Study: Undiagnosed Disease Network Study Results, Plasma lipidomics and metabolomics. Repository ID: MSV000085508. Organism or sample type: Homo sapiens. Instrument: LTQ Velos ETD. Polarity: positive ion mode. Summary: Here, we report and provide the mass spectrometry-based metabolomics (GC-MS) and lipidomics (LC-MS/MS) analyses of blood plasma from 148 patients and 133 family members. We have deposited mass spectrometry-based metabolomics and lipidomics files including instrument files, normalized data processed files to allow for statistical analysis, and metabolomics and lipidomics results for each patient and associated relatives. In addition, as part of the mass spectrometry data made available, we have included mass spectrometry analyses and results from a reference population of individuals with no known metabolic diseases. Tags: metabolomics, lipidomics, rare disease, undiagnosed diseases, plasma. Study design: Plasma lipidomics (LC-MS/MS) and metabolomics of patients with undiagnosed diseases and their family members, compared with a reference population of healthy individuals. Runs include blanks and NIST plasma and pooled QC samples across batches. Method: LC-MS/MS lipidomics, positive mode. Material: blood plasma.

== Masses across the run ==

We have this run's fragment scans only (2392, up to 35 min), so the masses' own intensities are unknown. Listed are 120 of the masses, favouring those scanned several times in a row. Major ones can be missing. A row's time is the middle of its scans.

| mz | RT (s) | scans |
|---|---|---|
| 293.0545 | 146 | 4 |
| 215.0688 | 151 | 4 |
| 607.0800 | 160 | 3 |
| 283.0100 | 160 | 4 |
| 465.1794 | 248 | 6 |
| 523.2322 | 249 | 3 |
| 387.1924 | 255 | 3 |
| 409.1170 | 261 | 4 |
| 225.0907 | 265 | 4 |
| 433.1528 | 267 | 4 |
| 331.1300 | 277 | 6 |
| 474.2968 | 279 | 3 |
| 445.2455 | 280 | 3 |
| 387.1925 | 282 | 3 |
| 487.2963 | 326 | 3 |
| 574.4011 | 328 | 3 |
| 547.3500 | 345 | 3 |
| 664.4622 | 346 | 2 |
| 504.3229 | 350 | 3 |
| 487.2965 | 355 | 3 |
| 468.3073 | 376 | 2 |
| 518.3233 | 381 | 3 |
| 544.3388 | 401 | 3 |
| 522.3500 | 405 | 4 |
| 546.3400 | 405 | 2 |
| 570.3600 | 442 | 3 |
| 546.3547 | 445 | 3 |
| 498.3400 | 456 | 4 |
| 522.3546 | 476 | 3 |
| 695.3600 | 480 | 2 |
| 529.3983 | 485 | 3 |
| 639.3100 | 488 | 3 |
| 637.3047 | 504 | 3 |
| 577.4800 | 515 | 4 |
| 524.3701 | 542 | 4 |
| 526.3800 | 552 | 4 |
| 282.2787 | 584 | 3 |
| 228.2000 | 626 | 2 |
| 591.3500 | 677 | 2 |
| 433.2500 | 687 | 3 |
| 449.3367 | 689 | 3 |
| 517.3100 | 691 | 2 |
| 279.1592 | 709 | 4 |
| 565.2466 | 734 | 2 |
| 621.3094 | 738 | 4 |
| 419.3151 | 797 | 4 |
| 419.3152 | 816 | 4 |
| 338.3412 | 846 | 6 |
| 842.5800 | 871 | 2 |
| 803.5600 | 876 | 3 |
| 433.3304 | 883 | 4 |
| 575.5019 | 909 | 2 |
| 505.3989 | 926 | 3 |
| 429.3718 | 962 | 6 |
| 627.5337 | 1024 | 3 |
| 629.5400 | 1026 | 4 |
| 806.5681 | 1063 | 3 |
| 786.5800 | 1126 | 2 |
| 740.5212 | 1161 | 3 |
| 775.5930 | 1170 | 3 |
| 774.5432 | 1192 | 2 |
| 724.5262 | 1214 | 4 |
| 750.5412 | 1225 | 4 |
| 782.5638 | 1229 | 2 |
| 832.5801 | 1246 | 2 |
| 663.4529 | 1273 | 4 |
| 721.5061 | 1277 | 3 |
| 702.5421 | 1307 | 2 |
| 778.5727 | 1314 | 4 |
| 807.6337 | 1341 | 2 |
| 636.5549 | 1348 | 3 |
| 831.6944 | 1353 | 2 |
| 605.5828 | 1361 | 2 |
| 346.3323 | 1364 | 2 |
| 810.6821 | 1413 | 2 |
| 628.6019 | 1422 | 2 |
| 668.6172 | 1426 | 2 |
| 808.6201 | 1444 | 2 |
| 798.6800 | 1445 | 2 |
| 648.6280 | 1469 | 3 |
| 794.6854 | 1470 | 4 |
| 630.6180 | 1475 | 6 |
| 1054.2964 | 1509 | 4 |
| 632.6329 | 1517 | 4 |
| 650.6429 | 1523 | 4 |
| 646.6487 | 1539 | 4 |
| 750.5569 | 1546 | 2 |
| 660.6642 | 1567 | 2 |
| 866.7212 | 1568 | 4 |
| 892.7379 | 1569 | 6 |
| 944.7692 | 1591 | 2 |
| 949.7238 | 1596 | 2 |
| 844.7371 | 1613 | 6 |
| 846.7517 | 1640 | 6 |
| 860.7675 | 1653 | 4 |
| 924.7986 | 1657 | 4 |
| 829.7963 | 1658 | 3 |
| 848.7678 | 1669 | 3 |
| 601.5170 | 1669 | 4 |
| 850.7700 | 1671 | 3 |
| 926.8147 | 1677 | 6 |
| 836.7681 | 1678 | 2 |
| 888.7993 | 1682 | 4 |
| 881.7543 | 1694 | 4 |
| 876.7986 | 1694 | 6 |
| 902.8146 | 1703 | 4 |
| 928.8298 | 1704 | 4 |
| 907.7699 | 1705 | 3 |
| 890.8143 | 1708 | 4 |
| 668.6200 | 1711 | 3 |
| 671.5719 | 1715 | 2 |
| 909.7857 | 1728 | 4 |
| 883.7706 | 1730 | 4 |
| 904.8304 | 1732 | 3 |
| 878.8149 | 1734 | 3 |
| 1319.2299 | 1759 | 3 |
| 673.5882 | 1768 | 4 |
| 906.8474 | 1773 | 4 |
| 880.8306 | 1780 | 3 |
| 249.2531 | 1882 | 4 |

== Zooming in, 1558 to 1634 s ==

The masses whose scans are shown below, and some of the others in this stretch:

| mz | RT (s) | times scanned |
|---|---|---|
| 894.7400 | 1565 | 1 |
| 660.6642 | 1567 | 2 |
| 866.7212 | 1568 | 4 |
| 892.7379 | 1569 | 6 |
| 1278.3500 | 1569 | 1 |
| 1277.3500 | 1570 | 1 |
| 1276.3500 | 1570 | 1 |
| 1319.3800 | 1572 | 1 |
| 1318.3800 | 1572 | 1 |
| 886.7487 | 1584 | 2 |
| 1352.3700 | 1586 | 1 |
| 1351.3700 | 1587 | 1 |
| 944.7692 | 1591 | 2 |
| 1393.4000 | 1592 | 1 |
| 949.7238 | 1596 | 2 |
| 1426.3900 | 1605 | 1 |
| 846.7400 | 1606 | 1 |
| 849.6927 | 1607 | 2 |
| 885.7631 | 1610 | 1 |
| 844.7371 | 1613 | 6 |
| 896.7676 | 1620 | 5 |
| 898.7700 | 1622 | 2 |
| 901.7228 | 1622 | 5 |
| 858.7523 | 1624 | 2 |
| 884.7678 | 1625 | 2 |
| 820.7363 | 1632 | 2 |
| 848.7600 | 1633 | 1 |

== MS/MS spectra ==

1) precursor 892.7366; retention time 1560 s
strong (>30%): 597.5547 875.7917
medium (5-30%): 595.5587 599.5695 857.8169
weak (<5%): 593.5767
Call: Composition C57H98NO6+; not identified further. A better scan would help confirm this. Much of the strong signal is not assigned to this ion.

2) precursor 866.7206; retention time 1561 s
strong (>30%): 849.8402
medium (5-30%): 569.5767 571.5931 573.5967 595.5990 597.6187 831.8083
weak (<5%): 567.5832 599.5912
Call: Tentative composition C55H96NO6+. Much of the strong signal is not assigned to this ion.

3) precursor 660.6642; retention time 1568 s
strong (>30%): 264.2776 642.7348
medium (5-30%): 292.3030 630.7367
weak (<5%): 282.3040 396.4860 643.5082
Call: Composition C44H86NO2+; not identified further. A better scan would help confirm this. Much of the strong signal is not assigned to this ion.

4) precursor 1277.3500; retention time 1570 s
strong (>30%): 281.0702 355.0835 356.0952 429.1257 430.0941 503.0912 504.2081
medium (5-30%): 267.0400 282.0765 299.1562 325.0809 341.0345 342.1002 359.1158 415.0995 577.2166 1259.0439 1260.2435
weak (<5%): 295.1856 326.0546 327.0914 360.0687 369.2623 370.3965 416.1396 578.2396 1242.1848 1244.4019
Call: Likely siloxane background ion. A better scan would help confirm this. Confidence 0.93.

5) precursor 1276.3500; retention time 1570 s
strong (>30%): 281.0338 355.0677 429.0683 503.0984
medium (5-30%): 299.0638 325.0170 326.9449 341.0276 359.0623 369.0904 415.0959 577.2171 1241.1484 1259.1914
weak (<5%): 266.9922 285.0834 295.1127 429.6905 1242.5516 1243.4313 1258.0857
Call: Likely siloxane background ion. A better scan would help confirm this. Confidence 0.93.

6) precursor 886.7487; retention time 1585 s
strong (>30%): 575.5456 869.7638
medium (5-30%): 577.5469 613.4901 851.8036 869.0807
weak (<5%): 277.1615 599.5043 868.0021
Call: Tentative composition C55H100NO7+. A better scan would help confirm this.

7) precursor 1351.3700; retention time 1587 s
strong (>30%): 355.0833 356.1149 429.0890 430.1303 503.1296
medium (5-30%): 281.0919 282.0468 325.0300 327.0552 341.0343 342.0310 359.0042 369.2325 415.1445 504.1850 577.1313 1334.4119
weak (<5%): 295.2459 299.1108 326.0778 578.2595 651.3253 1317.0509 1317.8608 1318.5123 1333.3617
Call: Likely siloxane background ion. A better scan would help confirm this. Confidence 0.93.

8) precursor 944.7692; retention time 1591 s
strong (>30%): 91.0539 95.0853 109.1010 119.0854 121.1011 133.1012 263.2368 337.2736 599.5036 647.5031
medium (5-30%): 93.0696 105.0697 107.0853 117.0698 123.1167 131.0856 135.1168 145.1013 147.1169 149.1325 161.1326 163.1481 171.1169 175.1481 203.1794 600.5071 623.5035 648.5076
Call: [M+NH4]+ of TG 58:10, C61H98O6 (rule-based lipid annotation).
Peak formulas, by exact mass: 647.5031 C43H67O4+ | 623.5035 C41H67O4+ | 599.5036 C39H67O4+ | 337.2736 C21H37O3+ | 263.2368 C18H31O+ | 203.1794 C15H23+ | 175.1481 C13H19+ | 171.1169 C13H15+ | 163.1481 C12H19+ | 161.1326 C12H17+ | 149.1325 C11H17+ | 147.1169 C11H15+ | 145.1013 C11H13+ | 135.1168 C10H15+ | 133.1012 C10H13+ | 131.0856 C10H11+ | 123.1167 C9H15+ | 121.1011 C9H13+ | 119.0854 C9H11+ | 117.0698 C9H9+ | 109.1010 C8H13+ | 107.0853 C8H11+ | 105.0697 C8H9+ | 95.0853 C7H11+ | 93.0696 C7H9+ | 91.0539 C7H7+

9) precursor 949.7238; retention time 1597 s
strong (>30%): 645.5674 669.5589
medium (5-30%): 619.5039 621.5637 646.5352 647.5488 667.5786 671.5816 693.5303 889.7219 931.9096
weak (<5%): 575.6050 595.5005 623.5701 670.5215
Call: Elutes with scan 8, and together they fit one molecule, C61H98O6, as [M+NH4]+ there and [M+Na]+ here. That would make the ion C61H98NaO6+.

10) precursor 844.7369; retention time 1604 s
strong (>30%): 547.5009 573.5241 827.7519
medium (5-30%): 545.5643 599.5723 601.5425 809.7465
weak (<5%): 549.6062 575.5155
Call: Tentative composition C53H98NO6+.

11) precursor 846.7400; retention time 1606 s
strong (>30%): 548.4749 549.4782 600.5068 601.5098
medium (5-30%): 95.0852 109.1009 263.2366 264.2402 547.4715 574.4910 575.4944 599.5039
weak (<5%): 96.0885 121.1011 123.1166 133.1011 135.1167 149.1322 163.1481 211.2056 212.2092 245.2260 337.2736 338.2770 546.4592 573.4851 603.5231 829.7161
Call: Tentative composition C53H98NO6+. The selected precursor is its M+2 isotope peak.

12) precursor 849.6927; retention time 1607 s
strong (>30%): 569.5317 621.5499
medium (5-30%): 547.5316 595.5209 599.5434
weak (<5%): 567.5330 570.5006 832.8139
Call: Composition C53H94NaO6+; not identified further. A better scan would help confirm this.

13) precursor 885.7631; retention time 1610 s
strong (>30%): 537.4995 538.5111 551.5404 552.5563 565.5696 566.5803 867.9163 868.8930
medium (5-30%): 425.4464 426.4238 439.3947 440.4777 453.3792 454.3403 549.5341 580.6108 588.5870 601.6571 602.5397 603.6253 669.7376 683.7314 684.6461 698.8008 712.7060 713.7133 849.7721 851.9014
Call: Tentative composition C55H101N2O6+. This ion alone may not settle the call. Confidence 0.62.
Peak formulas, by exact mass: 684.6461 C42H86NO5+ | 602.5397 C38H70N2O3+• | 566.5803 C41H74+• | 565.5696 C41H73+ | 551.5404 C36H71O3+ | 549.5341 C35H69N2O2+ | 538.5111 C38H66O+• | 537.4995 C33H65N2O3+ | 454.3403 C25H46N2O5+• | 439.3947 C31H51O+ | 425.4464 C27H57N2O+

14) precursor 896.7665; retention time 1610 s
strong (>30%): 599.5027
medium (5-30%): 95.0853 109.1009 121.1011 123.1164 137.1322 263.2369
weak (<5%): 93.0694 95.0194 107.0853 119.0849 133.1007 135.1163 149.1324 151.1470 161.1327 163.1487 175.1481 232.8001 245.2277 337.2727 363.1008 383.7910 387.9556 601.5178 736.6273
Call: Lipid: TG 54:6 (C57H98O6, [M+NH4]+). Only the total of carbons and double bonds is known.
Peak formulas, by exact mass: 599.5027 C39H67O4+ | 337.2727 C21H37O3+ | 263.2369 C18H31O+ | 175.1481 C13H19+ | 163.1487 C12H19+ | 161.1327 C12H17+ | 149.1324 C11H17+ | 137.1322 C10H17+ | 135.1163 C10H15+ | 123.1164 C9H15+ | 121.1011 C9H13+ | 109.1009 C8H13+ | 95.0853 C7H11+ | 93.0694 C7H9+

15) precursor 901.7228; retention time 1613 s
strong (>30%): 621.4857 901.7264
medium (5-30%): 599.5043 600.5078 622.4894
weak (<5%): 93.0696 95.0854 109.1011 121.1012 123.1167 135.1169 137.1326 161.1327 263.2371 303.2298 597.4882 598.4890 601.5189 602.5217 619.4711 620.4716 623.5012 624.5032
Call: Appears at about the same time as scan 14, and together they fit one molecule, C57H98O6, as [M+NH4]+ there and [M+Na]+ here. So this ion is probably C57H98NaO6+.
Peak formulas, by exact mass: 901.7264 C57H98NaO6+ precursor | 599.5043 C39H67O4+ | 597.4882 C39H65O4+ | 303.2298 C18H32NaO2+ | 263.2371 C18H31O+ | 95.0854 C7H11+

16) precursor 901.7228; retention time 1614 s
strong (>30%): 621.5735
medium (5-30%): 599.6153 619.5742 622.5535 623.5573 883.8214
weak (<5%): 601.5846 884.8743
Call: Comes out with scan 14, and together they fit one molecule, C57H98O6, as [M+NH4]+ there and [M+Na]+ here. So this ion is probably C57H98NaO6+.

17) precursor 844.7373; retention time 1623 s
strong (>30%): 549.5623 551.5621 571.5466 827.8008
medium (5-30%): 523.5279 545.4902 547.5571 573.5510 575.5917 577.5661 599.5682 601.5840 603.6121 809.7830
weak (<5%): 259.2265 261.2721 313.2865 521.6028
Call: Tentative composition C53H98NO6+.

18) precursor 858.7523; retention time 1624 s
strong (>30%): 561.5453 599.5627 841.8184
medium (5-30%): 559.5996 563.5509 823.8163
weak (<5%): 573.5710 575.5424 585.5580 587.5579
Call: Tentative composition C54H100NO6+. Much of the strong signal is not assigned to this ion.

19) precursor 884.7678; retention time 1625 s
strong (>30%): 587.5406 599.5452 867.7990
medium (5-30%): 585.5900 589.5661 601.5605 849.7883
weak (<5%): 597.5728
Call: Tentative composition C56H102NO6+. Much of the strong signal is not assigned to this ion.

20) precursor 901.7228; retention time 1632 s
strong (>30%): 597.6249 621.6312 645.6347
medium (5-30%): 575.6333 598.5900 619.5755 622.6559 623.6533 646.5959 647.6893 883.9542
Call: This mass peaks at the same time as that of scan 14, and the two masses fit one molecule, C57H98O6, as [M+NH4]+ there and [M+Na]+ here. The ion is then C57H98NaO6+.
Peak formulas, by exact mass: 645.6347 C47H81+ | 619.5755 C42H76NaO+

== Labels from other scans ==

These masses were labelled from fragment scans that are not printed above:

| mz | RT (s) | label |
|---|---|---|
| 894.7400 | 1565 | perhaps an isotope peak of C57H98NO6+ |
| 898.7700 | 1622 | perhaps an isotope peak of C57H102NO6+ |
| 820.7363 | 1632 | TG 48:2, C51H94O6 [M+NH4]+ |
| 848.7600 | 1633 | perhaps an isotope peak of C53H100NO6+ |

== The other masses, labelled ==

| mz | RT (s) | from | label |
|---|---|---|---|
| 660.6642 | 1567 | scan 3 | probably C44H86NO2+ (the spectrum may be mixed) |
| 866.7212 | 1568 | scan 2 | tentatively C55H96NO6+ (the spectrum may be mixed) |
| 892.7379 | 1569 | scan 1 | probably C57H98NO6+ (the spectrum may be mixed) |
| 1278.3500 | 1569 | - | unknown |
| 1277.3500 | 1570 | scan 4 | probably a siloxane background ion |
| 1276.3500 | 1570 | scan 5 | probably a siloxane background ion |
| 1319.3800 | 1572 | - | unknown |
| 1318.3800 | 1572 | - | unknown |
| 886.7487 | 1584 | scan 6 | tentatively C55H100NO7+ |
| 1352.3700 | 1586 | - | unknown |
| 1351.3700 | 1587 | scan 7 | probably a siloxane background ion |
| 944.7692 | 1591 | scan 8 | TG 58:10, C61H98O6 [M+NH4]+ |
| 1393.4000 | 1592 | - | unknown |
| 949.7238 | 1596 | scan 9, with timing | probably [M+Na]+ of the molecule that gives 944.7692 (TG 58:10) |
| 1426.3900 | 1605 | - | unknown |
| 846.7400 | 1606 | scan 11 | perhaps an isotope peak of C53H98NO6+ |
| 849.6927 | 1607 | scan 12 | probably C53H94NaO6+ |
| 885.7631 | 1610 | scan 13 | tentatively C55H101N2O6+ |
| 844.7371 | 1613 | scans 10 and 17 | tentatively C53H98NO6+ |
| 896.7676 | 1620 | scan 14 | TG 54:6, C57H98O6 [M+NH4]+ |
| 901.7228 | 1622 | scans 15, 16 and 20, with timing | probably [M+Na]+ of the molecule that gives 896.7676 (TG 54:6) |
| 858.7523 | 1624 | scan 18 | tentatively C54H100NO6+ (the spectrum may be mixed) |
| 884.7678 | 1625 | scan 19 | tentatively C56H102NO6+ (the spectrum may be mixed) |

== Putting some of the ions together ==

- At 1591 s, 2 masses probably come from one molecule, TG 58:10 (C61H98O6): 944.7692 [M+NH4]+ and 949.7238 [M+Na]+.
- At 1620 s, 2 masses probably come from one molecule, TG 54:6 (C57H98O6): 896.7676 [M+NH4]+ and 901.7228 [M+Na]+.